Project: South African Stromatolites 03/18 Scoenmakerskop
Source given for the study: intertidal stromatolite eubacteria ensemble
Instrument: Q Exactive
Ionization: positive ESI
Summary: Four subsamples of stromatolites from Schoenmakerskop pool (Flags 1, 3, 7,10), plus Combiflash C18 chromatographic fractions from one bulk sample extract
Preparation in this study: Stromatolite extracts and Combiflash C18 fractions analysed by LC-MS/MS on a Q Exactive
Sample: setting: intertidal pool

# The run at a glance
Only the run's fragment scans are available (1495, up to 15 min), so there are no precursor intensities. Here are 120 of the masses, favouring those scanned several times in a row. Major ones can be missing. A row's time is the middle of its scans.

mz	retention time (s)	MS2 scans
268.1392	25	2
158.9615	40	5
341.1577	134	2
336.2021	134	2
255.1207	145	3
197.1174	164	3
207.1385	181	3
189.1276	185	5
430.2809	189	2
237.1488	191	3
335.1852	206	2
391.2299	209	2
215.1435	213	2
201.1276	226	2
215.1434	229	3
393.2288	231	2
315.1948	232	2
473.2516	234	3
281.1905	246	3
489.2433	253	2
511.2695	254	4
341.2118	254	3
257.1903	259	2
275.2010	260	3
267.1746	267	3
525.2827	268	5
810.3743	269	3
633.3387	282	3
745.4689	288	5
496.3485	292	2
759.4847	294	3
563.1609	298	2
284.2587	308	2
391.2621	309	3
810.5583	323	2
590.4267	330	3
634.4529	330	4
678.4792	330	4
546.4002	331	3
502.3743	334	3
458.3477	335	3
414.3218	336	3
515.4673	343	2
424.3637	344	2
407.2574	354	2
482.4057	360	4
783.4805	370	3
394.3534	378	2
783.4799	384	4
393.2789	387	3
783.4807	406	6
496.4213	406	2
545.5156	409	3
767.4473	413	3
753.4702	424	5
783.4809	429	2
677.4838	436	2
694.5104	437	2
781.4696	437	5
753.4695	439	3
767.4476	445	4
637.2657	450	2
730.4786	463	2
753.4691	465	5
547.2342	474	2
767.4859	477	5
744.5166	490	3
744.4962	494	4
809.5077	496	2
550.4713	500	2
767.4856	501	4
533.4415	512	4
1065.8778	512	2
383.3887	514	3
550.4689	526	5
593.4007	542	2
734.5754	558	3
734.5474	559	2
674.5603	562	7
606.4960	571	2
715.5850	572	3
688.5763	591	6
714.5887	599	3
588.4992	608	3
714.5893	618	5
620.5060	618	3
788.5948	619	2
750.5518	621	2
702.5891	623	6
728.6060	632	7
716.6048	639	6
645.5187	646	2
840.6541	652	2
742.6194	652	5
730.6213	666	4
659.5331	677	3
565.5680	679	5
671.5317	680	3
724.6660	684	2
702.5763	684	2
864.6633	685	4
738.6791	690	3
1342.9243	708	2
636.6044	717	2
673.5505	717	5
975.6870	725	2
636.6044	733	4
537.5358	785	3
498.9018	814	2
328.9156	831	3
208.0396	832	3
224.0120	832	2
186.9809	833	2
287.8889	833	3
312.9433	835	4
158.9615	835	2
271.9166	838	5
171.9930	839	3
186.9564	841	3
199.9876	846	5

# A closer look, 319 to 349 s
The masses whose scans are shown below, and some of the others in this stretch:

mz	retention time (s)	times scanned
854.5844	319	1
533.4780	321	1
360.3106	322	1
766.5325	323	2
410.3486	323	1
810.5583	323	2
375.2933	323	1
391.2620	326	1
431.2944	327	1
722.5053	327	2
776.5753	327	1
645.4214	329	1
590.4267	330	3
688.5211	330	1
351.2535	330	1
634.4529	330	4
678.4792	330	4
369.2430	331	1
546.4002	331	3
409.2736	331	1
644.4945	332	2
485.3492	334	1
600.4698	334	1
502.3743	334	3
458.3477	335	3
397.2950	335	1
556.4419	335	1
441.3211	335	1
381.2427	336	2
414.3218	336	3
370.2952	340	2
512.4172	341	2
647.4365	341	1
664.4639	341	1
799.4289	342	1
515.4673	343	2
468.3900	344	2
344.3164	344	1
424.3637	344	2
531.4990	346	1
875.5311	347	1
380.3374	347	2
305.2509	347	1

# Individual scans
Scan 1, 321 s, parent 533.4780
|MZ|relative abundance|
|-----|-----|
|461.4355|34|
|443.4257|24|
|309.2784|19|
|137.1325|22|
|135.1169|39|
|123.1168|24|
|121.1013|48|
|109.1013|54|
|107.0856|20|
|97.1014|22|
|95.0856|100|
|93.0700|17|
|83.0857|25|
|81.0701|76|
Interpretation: C31H65O6+; most likely C31H64O6 as [M+H]+. No structure assigned. (p = 0.81).
Annotated peaks:
m/z 461.4355 C31H57O2+
m/z 443.4257 C31H55O+
m/z 137.1325 C10H17+
m/z 135.1169 C10H15+
m/z 123.1168 C9H15+
m/z 121.1013 C9H13+
m/z 109.1013 C8H13+
m/z 107.0856 C8H11+
m/z 97.1014 C7H13+
m/z 95.0856 C7H11+
m/z 93.0700 C7H9+
m/z 83.0857 C6H11+
m/z 81.0701 C6H9+

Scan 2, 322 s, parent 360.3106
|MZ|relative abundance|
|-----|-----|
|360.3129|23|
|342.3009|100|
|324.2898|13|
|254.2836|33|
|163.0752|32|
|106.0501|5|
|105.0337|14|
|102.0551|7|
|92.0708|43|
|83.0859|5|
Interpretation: C20H42NO4+; most likely C20H41NO4 as [M+H]+. No structure assigned. (p = 0.96).
Annotated peaks:
m/z 360.3129 C20H42NO4+ (precursor)
m/z 342.3009 C20H40NO3+
m/z 324.2898 C20H38NO2+
m/z 254.2836 C17H36N+
m/z 106.0501 C3H8NO3+
m/z 105.0337 C7H5O+
m/z 102.0551 C4H8NO2+
m/z 92.0708 C3H10NO2+
m/z 83.0859 C6H11+

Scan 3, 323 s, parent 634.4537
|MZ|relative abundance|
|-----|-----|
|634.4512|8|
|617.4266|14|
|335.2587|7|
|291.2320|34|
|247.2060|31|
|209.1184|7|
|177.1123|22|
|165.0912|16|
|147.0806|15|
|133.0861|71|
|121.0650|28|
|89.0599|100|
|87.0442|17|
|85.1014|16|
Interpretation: Neutral formula C33H60O10 ([M+NH4]+); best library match Nonoxynol-9, SMILES CCCCCCCCCc1ccc(OCCOCCOCCOCCOCCOCCOCCOCCOCCO)cc1. Stereochemistry is not determined.
Annotated peaks:
m/z 634.4512 C33H64NO10+ (precursor)
m/z 617.4266 C33H61O10+
m/z 335.2587 C21H35O3+ from *CCOCCOCCOc1ccc(CCCCCCCCC)cc1
m/z 291.2320 C19H31O2+ from *CCOCCOc1ccc(CCCCCCCCC)cc1
m/z 247.2060 C17H27O+ from *CCOc1ccc(CCCCCCCCC)cc1
m/z 209.1184 C12H17O3+
m/z 177.1123 C8H17O4+ from *CCOCCOCCOCCO
m/z 165.0912 C10H13O2+
m/z 147.0806 C10H11O+
m/z 133.0861 C6H13O3+ from *CCOCCOCCO
m/z 121.0650 C8H9O+
m/z 89.0599 C4H9O2+ from *CCOCCO
m/z 87.0442 C4H7O2+
m/z 85.1014 C6H13+ from *CCCCCC

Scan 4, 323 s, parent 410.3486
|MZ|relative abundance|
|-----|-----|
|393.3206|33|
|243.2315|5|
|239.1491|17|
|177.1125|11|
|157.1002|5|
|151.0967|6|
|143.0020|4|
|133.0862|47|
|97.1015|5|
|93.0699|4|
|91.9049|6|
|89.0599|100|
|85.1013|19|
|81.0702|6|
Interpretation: [M+NH4]+ of C21H44O6; a weak lead is 2-[2-[2-[2-(2-undecoxyethoxy)ethoxy]ethoxy]ethoxy]ethanol, CCCCCCCCCCCOCCOCCOCCOCCOCCO or something close to it. (p = 0.65). Likely class: Organooxygen compounds.
Annotated peaks:
m/z 393.3206 C21H45O6+
m/z 239.1491 C10H23O6+
m/z 151.0967 C6H15O4+
m/z 97.1015 C7H13+
m/z 93.0699 C7H9+
m/z 85.1013 C6H13+
m/z 81.0702 C6H9+

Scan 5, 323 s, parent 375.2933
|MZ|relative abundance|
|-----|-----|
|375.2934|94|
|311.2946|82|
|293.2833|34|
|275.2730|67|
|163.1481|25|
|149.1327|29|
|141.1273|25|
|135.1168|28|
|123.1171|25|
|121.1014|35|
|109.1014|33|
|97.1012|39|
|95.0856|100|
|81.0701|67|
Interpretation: Ion formula probably C21H43O3S+. (p = 0.58).
Annotated peaks:
m/z 375.2934 C21H43O3S+ (precursor)
m/z 311.2946 C20H39O2+
m/z 293.2833 C20H37O+
m/z 275.2730 C20H35+
m/z 163.1481 C12H19+
m/z 149.1327 C11H17+
m/z 141.1273 C9H17O+
m/z 135.1168 C10H15+
m/z 123.1171 C9H15+
m/z 121.1014 C9H13+
m/z 109.1014 C8H13+
m/z 97.1012 C7H13+
m/z 95.0856 C7H11+
m/z 81.0701 C6H9+

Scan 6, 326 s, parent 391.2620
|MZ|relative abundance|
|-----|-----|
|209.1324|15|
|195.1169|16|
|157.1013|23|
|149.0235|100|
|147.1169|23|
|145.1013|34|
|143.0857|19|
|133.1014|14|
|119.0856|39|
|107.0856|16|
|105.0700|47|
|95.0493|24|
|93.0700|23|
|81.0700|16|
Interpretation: Low-mass fragments fit 157.1013 C12H13+, 147.1169 C11H15+, 145.1013 C11H13+, 143.0857 C11H11+, 133.1014 C10H13+, 119.0856 C9H11+, 107.0856 C8H11+, 105.0700 C8H9+, 95.0493 C6H7O+, 93.0700 C7H9+, 81.0700 C6H9+.

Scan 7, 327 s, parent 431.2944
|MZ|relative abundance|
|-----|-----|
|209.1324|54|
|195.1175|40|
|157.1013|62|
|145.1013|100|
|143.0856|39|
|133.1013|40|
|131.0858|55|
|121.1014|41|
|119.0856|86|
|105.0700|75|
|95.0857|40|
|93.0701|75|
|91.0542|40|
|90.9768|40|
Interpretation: Ion formula probably C30H39O2+. (p = 0.76).
Annotated peaks:
m/z 209.1324 C16H17+
m/z 195.1175 C15H15+
m/z 157.1013 C12H13+
m/z 145.1013 C11H13+
m/z 143.0856 C11H11+
m/z 133.1013 C10H13+
m/z 131.0858 C10H11+
m/z 121.1014 C9H13+
m/z 119.0856 C9H11+
m/z 105.0700 C8H9+
m/z 95.0857 C7H11+
m/z 93.0701 C7H9+
m/z 91.0542 C7H7+

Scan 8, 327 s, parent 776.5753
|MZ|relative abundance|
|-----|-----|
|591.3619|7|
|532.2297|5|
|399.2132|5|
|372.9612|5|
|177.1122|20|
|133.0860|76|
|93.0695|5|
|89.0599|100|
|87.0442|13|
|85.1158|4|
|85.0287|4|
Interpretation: Ion formula probably C38H82NO14+. (p = 0.50). Likely class: Organooxygen compounds.
Candidates for C38H78O14 [M+NH4]+, with the chance of each:
CCCCCCCCCCCCOCCOCCOCCOCCOCCOCCOCCOCCOCCOCCOCCOCCOCCO (0.42)
not listed (0.58)
Annotated peaks:
m/z 177.1122 C8H17O4+
m/z 133.0860 C6H13O3+
m/z 93.0695 C7H9+
m/z 89.0599 C4H9O2+
m/z 87.0442 C4H7O2+
m/z 85.0287 C4H5O2+

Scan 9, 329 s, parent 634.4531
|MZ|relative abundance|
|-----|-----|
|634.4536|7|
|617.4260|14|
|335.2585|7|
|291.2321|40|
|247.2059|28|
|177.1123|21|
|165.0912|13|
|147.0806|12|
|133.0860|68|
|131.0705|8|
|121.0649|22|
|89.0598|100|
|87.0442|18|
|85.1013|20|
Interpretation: C33H60O10, seen as [M+NH4]+. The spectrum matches Nonoxynol-9, C(COCCOCCOc1ccc(CCCCCCCCC)cc1)OCCOCCOCCOCCOCCOCCO (MSI level 2).
Annotated peaks:
m/z 634.4536 C33H64NO10+ (precursor)
m/z 617.4260 C33H61O10+
m/z 335.2585 C21H35O3+ from *CCOCCOCCOc1ccc(CCCCCCCCC)cc1
m/z 291.2321 C19H31O2+ from *CCOCCOc1ccc(CCCCCCCCC)cc1
m/z 247.2059 C17H27O+ from *CCOc1ccc(CCCCCCCCC)cc1
m/z 177.1123 C8H17O4+ from *CCOCCOCCOCCO
m/z 165.0912 C10H13O2+
m/z 147.0806 C10H11O+
m/z 133.0860 C6H13O3+ from *CCOCCOCCO
m/z 131.0705 C6H11O3+
m/z 121.0649 C8H9O+
m/z 89.0598 C4H9O2+ from *CCOCCO
m/z 87.0442 C4H7O2+
m/z 85.1013 C6H13+ from *CCCCCC

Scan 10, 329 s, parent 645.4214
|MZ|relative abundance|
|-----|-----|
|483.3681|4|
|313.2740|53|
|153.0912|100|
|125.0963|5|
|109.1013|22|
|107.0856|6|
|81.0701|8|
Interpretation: Ion formula probably C34H61O11+. (p = 0.51).
Annotated peaks:
m/z 483.3681 C28H51O6+
m/z 313.2740 C19H37O3+
m/z 153.0912 C9H13O2+
m/z 125.0963 C8H13O+
m/z 109.1013 C8H13+
m/z 107.0856 C8H11+
m/z 81.0701 C6H9+

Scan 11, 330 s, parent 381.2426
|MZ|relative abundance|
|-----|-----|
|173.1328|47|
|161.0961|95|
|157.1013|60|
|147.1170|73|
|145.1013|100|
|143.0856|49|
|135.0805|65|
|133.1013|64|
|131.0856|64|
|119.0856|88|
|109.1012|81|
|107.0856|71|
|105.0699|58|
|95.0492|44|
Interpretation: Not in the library, but it fragments like Drospirenone (CC12CCC(=O)C=C1C1CC1C1C2CCC2(C)C1C1CC1C21CCC(=O)O1) offset by +14.0157 = +CH2. Likely C25H32O3, observed as [M+H]+. The scaffold is a hypothesis.
Annotated peaks:
m/z 173.1328 C13H17+
m/z 161.0961 C11H13O+
m/z 157.1013 C12H13+
m/z 147.1170 C11H15+
m/z 145.1013 C11H13+
m/z 143.0856 C11H11+
m/z 135.0805 C9H11O+
m/z 133.1013 C10H13+
m/z 131.0856 C10H11+
m/z 119.0856 C9H11+
m/z 109.1012 C8H13+
m/z 107.0856 C8H11+
m/z 105.0699 C8H9+
m/z 95.0492 C6H7O+

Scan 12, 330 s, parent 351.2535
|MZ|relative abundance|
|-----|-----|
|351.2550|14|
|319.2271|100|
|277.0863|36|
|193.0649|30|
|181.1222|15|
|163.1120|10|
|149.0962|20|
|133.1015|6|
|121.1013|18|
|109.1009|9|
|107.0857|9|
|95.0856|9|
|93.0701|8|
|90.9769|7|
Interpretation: C21H35O4+; most likely C21H34O4 as [M+H]+. No structure assigned. (p = 0.72).
Annotated peaks:
m/z 351.2550 C21H35O4+ (precursor)
m/z 319.2271 C20H31O3+
m/z 181.1222 C11H17O2+
m/z 163.1120 C11H15O+
m/z 149.0962 C10H13O+
m/z 133.1015 C10H13+
m/z 121.1013 C9H13+
m/z 109.1009 C8H13+
m/z 107.0857 C8H11+
m/z 95.0856 C7H11+
m/z 93.0701 C7H9+

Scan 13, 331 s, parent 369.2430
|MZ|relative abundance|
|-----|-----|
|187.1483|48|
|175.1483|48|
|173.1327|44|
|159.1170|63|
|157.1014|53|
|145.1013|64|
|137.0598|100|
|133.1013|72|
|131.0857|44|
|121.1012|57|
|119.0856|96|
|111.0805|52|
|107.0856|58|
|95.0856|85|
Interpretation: Ion formula C24H33O3+; adduct and structure open. (p = 1.00).
Annotated peaks:
m/z 187.1483 C14H19+
m/z 175.1483 C13H19+
m/z 173.1327 C13H17+
m/z 159.1170 C12H15+
m/z 157.1014 C12H13+
m/z 145.1013 C11H13+
m/z 137.0598 C8H9O2+
m/z 133.1013 C10H13+
m/z 131.0857 C10H11+
m/z 121.1012 C9H13+
m/z 119.0856 C9H11+
m/z 111.0805 C7H11O+
m/z 107.0856 C8H11+
m/z 95.0856 C7H11+

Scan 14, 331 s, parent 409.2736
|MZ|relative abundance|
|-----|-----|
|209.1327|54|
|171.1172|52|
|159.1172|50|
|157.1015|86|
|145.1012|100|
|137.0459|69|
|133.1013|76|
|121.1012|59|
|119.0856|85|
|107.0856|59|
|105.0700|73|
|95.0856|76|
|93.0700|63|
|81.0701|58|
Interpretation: Ion formula C27H37O3+; adduct and structure open. (p = 0.97).
Annotated peaks:
m/z 209.1327 C16H17+
m/z 171.1172 C13H15+
m/z 159.1172 C12H15+
m/z 157.1015 C12H13+
m/z 145.1012 C11H13+
m/z 133.1013 C10H13+
m/z 121.1012 C9H13+
m/z 119.0856 C9H11+
m/z 107.0856 C8H11+
m/z 105.0700 C8H9+
m/z 95.0856 C7H11+
m/z 93.0700 C7H9+
m/z 81.0701 C6H9+

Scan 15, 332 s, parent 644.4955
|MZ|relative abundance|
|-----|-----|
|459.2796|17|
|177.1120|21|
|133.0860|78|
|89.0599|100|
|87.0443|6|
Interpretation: C32H70NO11+; most likely C32H66O11 as [M+NH4]+. No structure assigned. (p = 0.90). Likely class: Organooxygen compounds.
Candidates for C32H66O11 [M+NH4]+, with the chance of each:
CCCCCCCCCCCCOCCOCCOCCOCCOCCOCCOCCOCCOCCOCCO (0.37)
CC(C)CC(C)CC(CC(C)C)OCCOCCOCCOCCOCCOCCOCCOCCOCCOCCO (0.06)
CCCCCCCCCCC(C)OCCOCCOCCOCCOCCOCCOCCOCCOCCOCCO (in silico) (0.04)
not listed (0.53)
Annotated peaks:
m/z 459.2796 C20H43O11+
m/z 177.1120 C8H17O4+
m/z 133.0860 C6H13O3+
m/z 89.0599 C4H9O2+
m/z 87.0443 C4H7O2+

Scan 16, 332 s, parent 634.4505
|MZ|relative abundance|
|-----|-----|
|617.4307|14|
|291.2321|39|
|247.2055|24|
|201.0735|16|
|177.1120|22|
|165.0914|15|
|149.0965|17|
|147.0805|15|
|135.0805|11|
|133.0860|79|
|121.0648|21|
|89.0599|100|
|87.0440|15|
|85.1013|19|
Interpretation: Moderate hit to Nonoxynol-9, CCCCCCCCCc1ccc(OCCOCCOCCOCCOCCOCCOCCOCCOCCO)cc1; C33H60O10 as [M+NH4]+. The formula is firmer than the structure.
Annotated peaks:
m/z 291.2321 C19H31O2+
m/z 247.2055 C17H27O+
m/z 177.1120 C8H17O4+
m/z 165.0914 C10H13O2+
m/z 149.0965 C10H13O+
m/z 147.0805 C10H11O+
m/z 135.0805 C9H11O+
m/z 133.0860 C6H13O3+
m/z 121.0648 C8H9O+
m/z 89.0599 C4H9O2+
m/z 87.0440 C4H7O2+
m/z 85.1013 C6H13+

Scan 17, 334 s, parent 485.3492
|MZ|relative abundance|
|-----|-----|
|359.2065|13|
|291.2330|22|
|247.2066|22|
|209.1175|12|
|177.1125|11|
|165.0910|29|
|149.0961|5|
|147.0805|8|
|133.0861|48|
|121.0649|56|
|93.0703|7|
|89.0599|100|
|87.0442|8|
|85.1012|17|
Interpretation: [M+H]+ of C27H48O7; a weak lead is CCCCCCCCCc1ccc(OCCOCCOCCOCCOCCOCCO)cc1 or something close to it. (p = 0.51).
Candidates for C27H48O7 [M+H]+, with the chance of each:
CCCCCCCCCc1ccc(OCCOCCOCCOCCOCCOCCO)cc1 (0.12)
CCCCCCC(C)(C)c1ccc(OCCOCCOCCOCCOCCOCCO)cc1 (0.12)
not listed (0.76)
Annotated peaks:
m/z 359.2065 C18H31O7+
m/z 291.2330 C19H31O2+
m/z 247.2066 C17H27O+
m/z 209.1175 C12H17O3+
m/z 165.0910 C10H13O2+
m/z 149.0961 C10H13O+
m/z 147.0805 C10H11O+
m/z 121.0649 C8H9O+
m/z 93.0703 C7H9+
m/z 87.0442 C4H7O2+
m/z 85.1012 C6H13+

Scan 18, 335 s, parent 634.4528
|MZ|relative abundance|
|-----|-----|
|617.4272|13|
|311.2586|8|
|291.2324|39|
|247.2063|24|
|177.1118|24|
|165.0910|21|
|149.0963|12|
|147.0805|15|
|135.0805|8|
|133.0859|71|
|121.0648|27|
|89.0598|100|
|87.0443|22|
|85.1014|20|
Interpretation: [M+NH4]+ of Nonoxynol-9 (C33H60O10); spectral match. CCCCCCCCCc1ccc(OCCOCCOCCOCCOCCOCCOCCOCCOCCO)cc1. (Phenol ethers).
Annotated peaks:
m/z 617.4272 C33H61O10+
m/z 291.2324 C19H31O2+ from *CCOCCOc1ccc(CCCCCCCCC)cc1
m/z 247.2063 C17H27O+ from *CCOc1ccc(CCCCCCCCC)cc1
m/z 177.1118 C8H17O4+ from *CCOCCOCCOCCO
m/z 165.0910 C10H13O2+
m/z 149.0963 C10H13O+
m/z 147.0805 C10H11O+
m/z 135.0805 C9H11O+
m/z 133.0859 C6H13O3+ from *CCOCCOCCO
m/z 121.0648 C8H9O+
m/z 89.0598 C4H9O2+ from *CCOCCO
m/z 87.0443 C4H7O2+
m/z 85.1014 C6H13+ from *CCCCCC

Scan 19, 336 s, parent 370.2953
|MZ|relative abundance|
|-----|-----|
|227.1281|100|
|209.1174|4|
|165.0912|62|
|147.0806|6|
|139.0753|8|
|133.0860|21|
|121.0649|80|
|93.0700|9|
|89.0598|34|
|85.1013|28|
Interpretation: C21H40NO4+; most likely C21H36O4 as [M+NH4]+. No structure assigned. (p = 0.99). Likely class: Phenol ethers.
Candidates for C21H36O4 [M+NH4]+, with the chance of each:
CCCCCCC(C)(C)c1ccc(OCCOCCOCCO)cc1 (0.29)
not listed (0.71)
Annotated peaks:
m/z 227.1281 C12H19O4+
m/z 165.0912 C10H13O2+
m/z 147.0806 C10H11O+
m/z 139.0753 C8H11O2+
m/z 121.0649 C8H9O+
m/z 93.0700 C7H9+
m/z 85.1013 C6H13+

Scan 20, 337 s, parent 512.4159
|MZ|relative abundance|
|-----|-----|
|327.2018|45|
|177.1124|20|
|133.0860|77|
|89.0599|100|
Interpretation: C26H58NO8+; most likely C26H54O8 as [M+NH4]+. No structure assigned. (p = 0.96). Likely class: Organooxygen compounds.
Annotated peaks:
m/z 327.2018 C14H31O8+
m/z 177.1124 C8H17O4+
m/z 133.0860 C6H13O3+
m/z 89.0599 C4H9O2+

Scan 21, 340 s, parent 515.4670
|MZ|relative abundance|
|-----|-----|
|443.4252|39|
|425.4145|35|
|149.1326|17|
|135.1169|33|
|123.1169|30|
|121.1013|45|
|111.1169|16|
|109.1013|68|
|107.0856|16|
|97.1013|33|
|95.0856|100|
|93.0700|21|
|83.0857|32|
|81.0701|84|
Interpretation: C31H63O5+; most likely C31H62O5 as [M+H]+. No structure assigned. (p = 0.98).
Candidates for C31H62O5 [M+H]+, with the chance of each:
2-[2,2,3,3-tetrakis(2-hydroxyethyl)cyclohenicosyl]ethanol, OCCC1CCCCCCCCCCCCCCCCCCC(CCO)(CCO)C1(CCO)CCO (0.12)
[2,2,3,3-tetrakis(hydroxymethyl)cyclohexacosyl]methanol, OCC1CCCCCCCCCCCCCCCCCCCCCCCC(CO)(CO)C1(CO)CO (0.06)
not listed (0.82)
Annotated peaks:
m/z 443.4252 C31H55O+
m/z 425.4145 C31H53+
m/z 149.1326 C11H17+
m/z 135.1169 C10H15+
m/z 123.1169 C9H15+
m/z 121.1013 C9H13+
m/z 111.1169 C8H15+
m/z 109.1013 C8H13+
m/z 107.0856 C8H11+
m/z 97.1013 C7H13+
m/z 95.0856 C7H11+
m/z 93.0700 C7H9+
m/z 83.0857 C6H11+
m/z 81.0701 C6H9+

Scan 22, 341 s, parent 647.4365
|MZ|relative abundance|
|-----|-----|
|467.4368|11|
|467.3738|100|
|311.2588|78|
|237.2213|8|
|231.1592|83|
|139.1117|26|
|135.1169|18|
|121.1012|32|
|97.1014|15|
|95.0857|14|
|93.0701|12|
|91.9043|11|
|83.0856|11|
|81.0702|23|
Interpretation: Losses from the precursor: C6H12O6 to 467.3738. Ranked ion formulas (unconfirmed): C34H63O11+ 0.74. The first would be C34H62O11 as [M+H]+. Assuming C34H63O11+: fragments: 467.3738 C28H51O5+, 311.2588 C19H35O3+, 237.2213 C16H29O+, 231.1592 C12H23O4+, 139.1117 C9H15O+, 135.1169 C10H15+, 121.1012 C9H13+, 97.1014 C7H13+, 95.0857 C7H11+, 93.0701 C7H9+, 83.0856 C6H11+, 81.0702 C6H9+.

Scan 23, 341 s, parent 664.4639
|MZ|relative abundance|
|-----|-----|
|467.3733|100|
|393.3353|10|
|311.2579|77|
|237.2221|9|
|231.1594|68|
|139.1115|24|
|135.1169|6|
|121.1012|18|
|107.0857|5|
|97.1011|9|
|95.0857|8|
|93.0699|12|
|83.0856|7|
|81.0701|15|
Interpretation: Ranked ion formulas (unconfirmed): C34H66NO11+ 0.69. The first would be C34H62O11 as [M+NH4]+. Assuming C34H66NO11+: assigned ions: 467.3733 C28H51O5+, 393.3353 C25H45O3+, 311.2579 C19H35O3+, 237.2221 C16H29O+, 231.1594 C12H23O4+, 139.1115 C9H15O+, 135.1169 C10H15+, 121.1012 C9H13+, 107.0857 C8H11+, 97.1011 C7H13+, 95.0857 C7H11+, 93.0699 C7H9+, 83.0856 C6H11+, 81.0701 C6H9+.

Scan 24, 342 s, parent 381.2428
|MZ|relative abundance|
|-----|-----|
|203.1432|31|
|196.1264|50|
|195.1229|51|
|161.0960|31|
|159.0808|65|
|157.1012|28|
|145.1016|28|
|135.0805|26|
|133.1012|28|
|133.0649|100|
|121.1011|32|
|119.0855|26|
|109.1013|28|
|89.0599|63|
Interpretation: Ion formula C25H33O3+; adduct and structure open. (p = 0.99). Likely class: Prenol lipids.
Annotated peaks:
m/z 203.1432 C14H19O+
m/z 161.0960 C11H13O+
m/z 159.0808 C11H11O+
m/z 157.1012 C12H13+
m/z 145.1016 C11H13+
m/z 135.0805 C9H11O+
m/z 133.1012 C10H13+
m/z 133.0649 C9H9O+
m/z 121.1011 C9H13+
m/z 119.0855 C9H11+
m/z 109.1013 C8H13+

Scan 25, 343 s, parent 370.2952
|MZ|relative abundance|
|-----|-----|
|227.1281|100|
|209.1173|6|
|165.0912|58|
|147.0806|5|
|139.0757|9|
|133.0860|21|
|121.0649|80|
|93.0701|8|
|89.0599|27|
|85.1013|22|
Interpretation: C21H40NO4+; most likely C21H36O4 as [M+NH4]+. No structure assigned. (p = 0.99). Likely class: Phenol ethers.
Candidates for C21H36O4 [M+NH4]+, with the chance of each:
CCCCCCC(C)(C)c1ccc(OCCOCCOCCO)cc1 (0.29)
not listed (0.71)
Annotated peaks:
m/z 227.1281 C12H19O4+
m/z 165.0912 C10H13O2+
m/z 147.0806 C10H11O+
m/z 139.0757 C8H11O2+
m/z 121.0649 C8H9O+
m/z 93.0701 C7H9+
m/z 85.1013 C6H13+

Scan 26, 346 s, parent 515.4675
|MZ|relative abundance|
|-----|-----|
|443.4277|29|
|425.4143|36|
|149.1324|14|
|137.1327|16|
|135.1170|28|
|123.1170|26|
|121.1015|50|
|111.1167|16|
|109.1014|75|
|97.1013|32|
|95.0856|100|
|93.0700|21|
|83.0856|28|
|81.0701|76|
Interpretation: C31H63O5+; most likely C31H62O5 as [M+H]+. No structure assigned. (p = 0.98).
Candidates for C31H62O5 [M+H]+, with the chance of each:
2-[2,2,3,3-tetrakis(2-hydroxyethyl)cyclohenicosyl]ethanol, OCCC1CCCCCCCCCCCCCCCCCCC(CCO)(CCO)C1(CCO)CCO (0.12)
[2,2,3,3-tetrakis(hydroxymethyl)cyclohexacosyl]methanol, OCC1CCCCCCCCCCCCCCCCCCCCCCCC(CO)(CO)C1(CO)CO (0.06)
not listed (0.82)
Annotated peaks:
m/z 425.4143 C31H53+
m/z 149.1324 C11H17+
m/z 137.1327 C10H17+
m/z 135.1170 C10H15+
m/z 123.1170 C9H15+
m/z 121.1015 C9H13+
m/z 111.1167 C8H15+
m/z 109.1014 C8H13+
m/z 97.1013 C7H13+
m/z 95.0856 C7H11+
m/z 93.0700 C7H9+
m/z 83.0856 C6H11+
m/z 81.0701 C6H9+

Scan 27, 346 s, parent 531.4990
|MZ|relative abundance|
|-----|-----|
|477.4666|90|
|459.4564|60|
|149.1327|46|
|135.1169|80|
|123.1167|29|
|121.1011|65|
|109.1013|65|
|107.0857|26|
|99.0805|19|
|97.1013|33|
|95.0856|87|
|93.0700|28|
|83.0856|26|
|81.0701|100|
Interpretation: C32H67O5+; most likely C32H66O5 as [M+H]+. No structure assigned. (p = 0.95).
Annotated peaks:
m/z 477.4666 C32H61O2+
m/z 459.4564 C32H59O+
m/z 149.1327 C11H17+
m/z 135.1169 C10H15+
m/z 123.1167 C9H15+
m/z 121.1011 C9H13+
m/z 109.1013 C8H13+
m/z 107.0857 C8H11+
m/z 99.0805 C6H11O+
m/z 97.1013 C7H13+
m/z 95.0856 C7H11+
m/z 93.0700 C7H9+
m/z 83.0856 C6H11+
m/z 81.0701 C6H9+

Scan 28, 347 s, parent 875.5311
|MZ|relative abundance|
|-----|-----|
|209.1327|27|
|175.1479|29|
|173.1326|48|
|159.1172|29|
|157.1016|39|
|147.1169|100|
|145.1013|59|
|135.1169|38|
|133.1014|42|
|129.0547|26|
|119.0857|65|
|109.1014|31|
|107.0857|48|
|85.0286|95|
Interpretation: Low-mass fragments fit 173.1326 C13H17+, 159.1172 C12H15+, 157.1016 C12H13+, 147.1169 C11H15+, 145.1013 C11H13+, 135.1169 C10H15+, 133.1014 C10H13+, 129.0547 C6H9O3+, 119.0857 C9H11+, 109.1014 C8H13+, 107.0857 C8H11+, 85.0286 C4H5O2+.

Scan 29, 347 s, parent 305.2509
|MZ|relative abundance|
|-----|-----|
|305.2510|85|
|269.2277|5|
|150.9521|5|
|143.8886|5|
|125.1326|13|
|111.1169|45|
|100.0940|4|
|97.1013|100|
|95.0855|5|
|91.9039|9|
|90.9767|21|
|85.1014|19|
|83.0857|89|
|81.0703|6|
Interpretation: Low-mass fragments fit 97.1013 C7H13+, 95.0855 C7H11+, 85.1014 C6H13+, 83.0857 C6H11+, 81.0703 C6H9+. Ranked ion formulas (unconfirmed): C17H37O2S+ 0.20.

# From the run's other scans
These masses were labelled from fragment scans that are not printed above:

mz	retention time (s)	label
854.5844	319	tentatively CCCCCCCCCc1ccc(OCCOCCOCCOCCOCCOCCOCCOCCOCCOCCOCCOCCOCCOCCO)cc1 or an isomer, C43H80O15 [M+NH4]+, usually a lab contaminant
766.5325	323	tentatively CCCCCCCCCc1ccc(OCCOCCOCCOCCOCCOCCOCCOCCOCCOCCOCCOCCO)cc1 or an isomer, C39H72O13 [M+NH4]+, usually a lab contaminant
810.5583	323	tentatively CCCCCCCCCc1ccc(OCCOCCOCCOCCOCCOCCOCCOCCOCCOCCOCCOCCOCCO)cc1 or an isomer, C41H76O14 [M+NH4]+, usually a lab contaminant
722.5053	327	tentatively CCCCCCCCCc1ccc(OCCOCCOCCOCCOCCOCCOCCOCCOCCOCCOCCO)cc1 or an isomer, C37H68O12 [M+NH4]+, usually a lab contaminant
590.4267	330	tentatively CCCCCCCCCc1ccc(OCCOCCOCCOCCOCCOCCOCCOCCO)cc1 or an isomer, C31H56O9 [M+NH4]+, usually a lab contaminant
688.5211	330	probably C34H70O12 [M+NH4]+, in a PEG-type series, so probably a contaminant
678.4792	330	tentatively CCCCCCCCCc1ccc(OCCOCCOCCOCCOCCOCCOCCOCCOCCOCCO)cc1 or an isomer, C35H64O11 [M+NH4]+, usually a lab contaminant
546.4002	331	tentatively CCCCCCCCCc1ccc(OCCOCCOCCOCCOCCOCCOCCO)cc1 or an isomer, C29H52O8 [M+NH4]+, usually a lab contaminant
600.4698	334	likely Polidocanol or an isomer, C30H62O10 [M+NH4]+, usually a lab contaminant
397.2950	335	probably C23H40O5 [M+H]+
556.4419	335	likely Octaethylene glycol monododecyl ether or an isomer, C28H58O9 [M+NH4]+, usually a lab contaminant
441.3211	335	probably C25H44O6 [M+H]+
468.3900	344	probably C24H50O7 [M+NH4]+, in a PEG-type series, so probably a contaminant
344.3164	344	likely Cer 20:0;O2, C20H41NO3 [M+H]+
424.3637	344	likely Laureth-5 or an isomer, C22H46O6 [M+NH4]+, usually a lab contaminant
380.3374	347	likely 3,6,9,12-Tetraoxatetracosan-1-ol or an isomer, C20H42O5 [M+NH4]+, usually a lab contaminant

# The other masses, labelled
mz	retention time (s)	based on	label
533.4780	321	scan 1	probably C31H64O6 [M+H]+
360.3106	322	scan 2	probably C20H41NO4 [M+H]+
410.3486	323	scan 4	tentatively 2-[2-[2-[2-(2-undecoxyethoxy)ethoxy]ethoxy]ethoxy]ethanol or an isomer, C21H44O6 [M+NH4]+, usually a lab contaminant
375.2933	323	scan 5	tentatively C21H43O3S+
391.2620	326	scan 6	unlabelled
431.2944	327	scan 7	tentatively C30H39O2+
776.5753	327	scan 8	tentatively C38H82NO14+, in a PEG-type series, so probably a contaminant
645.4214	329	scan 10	tentatively C34H61O11+
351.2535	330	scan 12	probably C21H34O4 [M+H]+
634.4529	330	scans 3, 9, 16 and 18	putatively Nonoxynol-9, C33H60O10 [M+NH4]+, usually a lab contaminant
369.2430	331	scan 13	C24H33O3+
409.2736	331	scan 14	C27H37O3+
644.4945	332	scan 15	probably C32H66O11 [M+NH4]+, in a PEG-type series, so probably a contaminant
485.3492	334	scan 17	tentatively CCCCCCCCCc1ccc(OCCOCCOCCOCCOCCOCCO)cc1 or an isomer, C27H48O7 [M+H]+, usually a lab contaminant
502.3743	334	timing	probably [M+NH4]+ of the molecule that gives 485.3492 (tentatively CCCCCCCCCc1ccc(OCCOCCOCCOCCOCCOCCO)cc1 or an isomer), usually a lab contaminant
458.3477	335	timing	probably [M+NH4]+ of the molecule that gives 441.3211 (C25H44O6)
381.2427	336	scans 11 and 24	probably C25H32O3 [M+H]+
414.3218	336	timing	probably [M+NH4]+ of the molecule that gives 397.2950 (C23H40O5)
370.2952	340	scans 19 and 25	probably C21H36O4 [M+NH4]+, in a PEG-type series, so probably a contaminant
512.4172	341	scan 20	probably C26H54O8 [M+NH4]+, in a PEG-type series, so probably a contaminant
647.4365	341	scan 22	unlabelled
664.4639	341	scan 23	unlabelled
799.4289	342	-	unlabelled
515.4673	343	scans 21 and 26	probably C31H62O5 [M+H]+
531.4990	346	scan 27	probably C32H66O5 [M+H]+
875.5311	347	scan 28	unlabelled
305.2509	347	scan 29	unlabelled

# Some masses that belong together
- At 334 s, 2 masses probably come from one molecule, tentatively CCCCCCCCCc1ccc(OCCOCCOCCOCCOCCOCCO)cc1 or an isomer (C27H48O7), usually a lab contaminant: 485.3492 [M+H]+ and 502.3743 [M+NH4]+.
- At 335 s, 2 masses probably come from one molecule, C23H40O5: 397.2950 [M+H]+ and 414.3218 [M+NH4]+.
- At 335 s, 2 masses probably come from one molecule, C25H44O6: 441.3211 [M+H]+ and 458.3477 [M+NH4]+.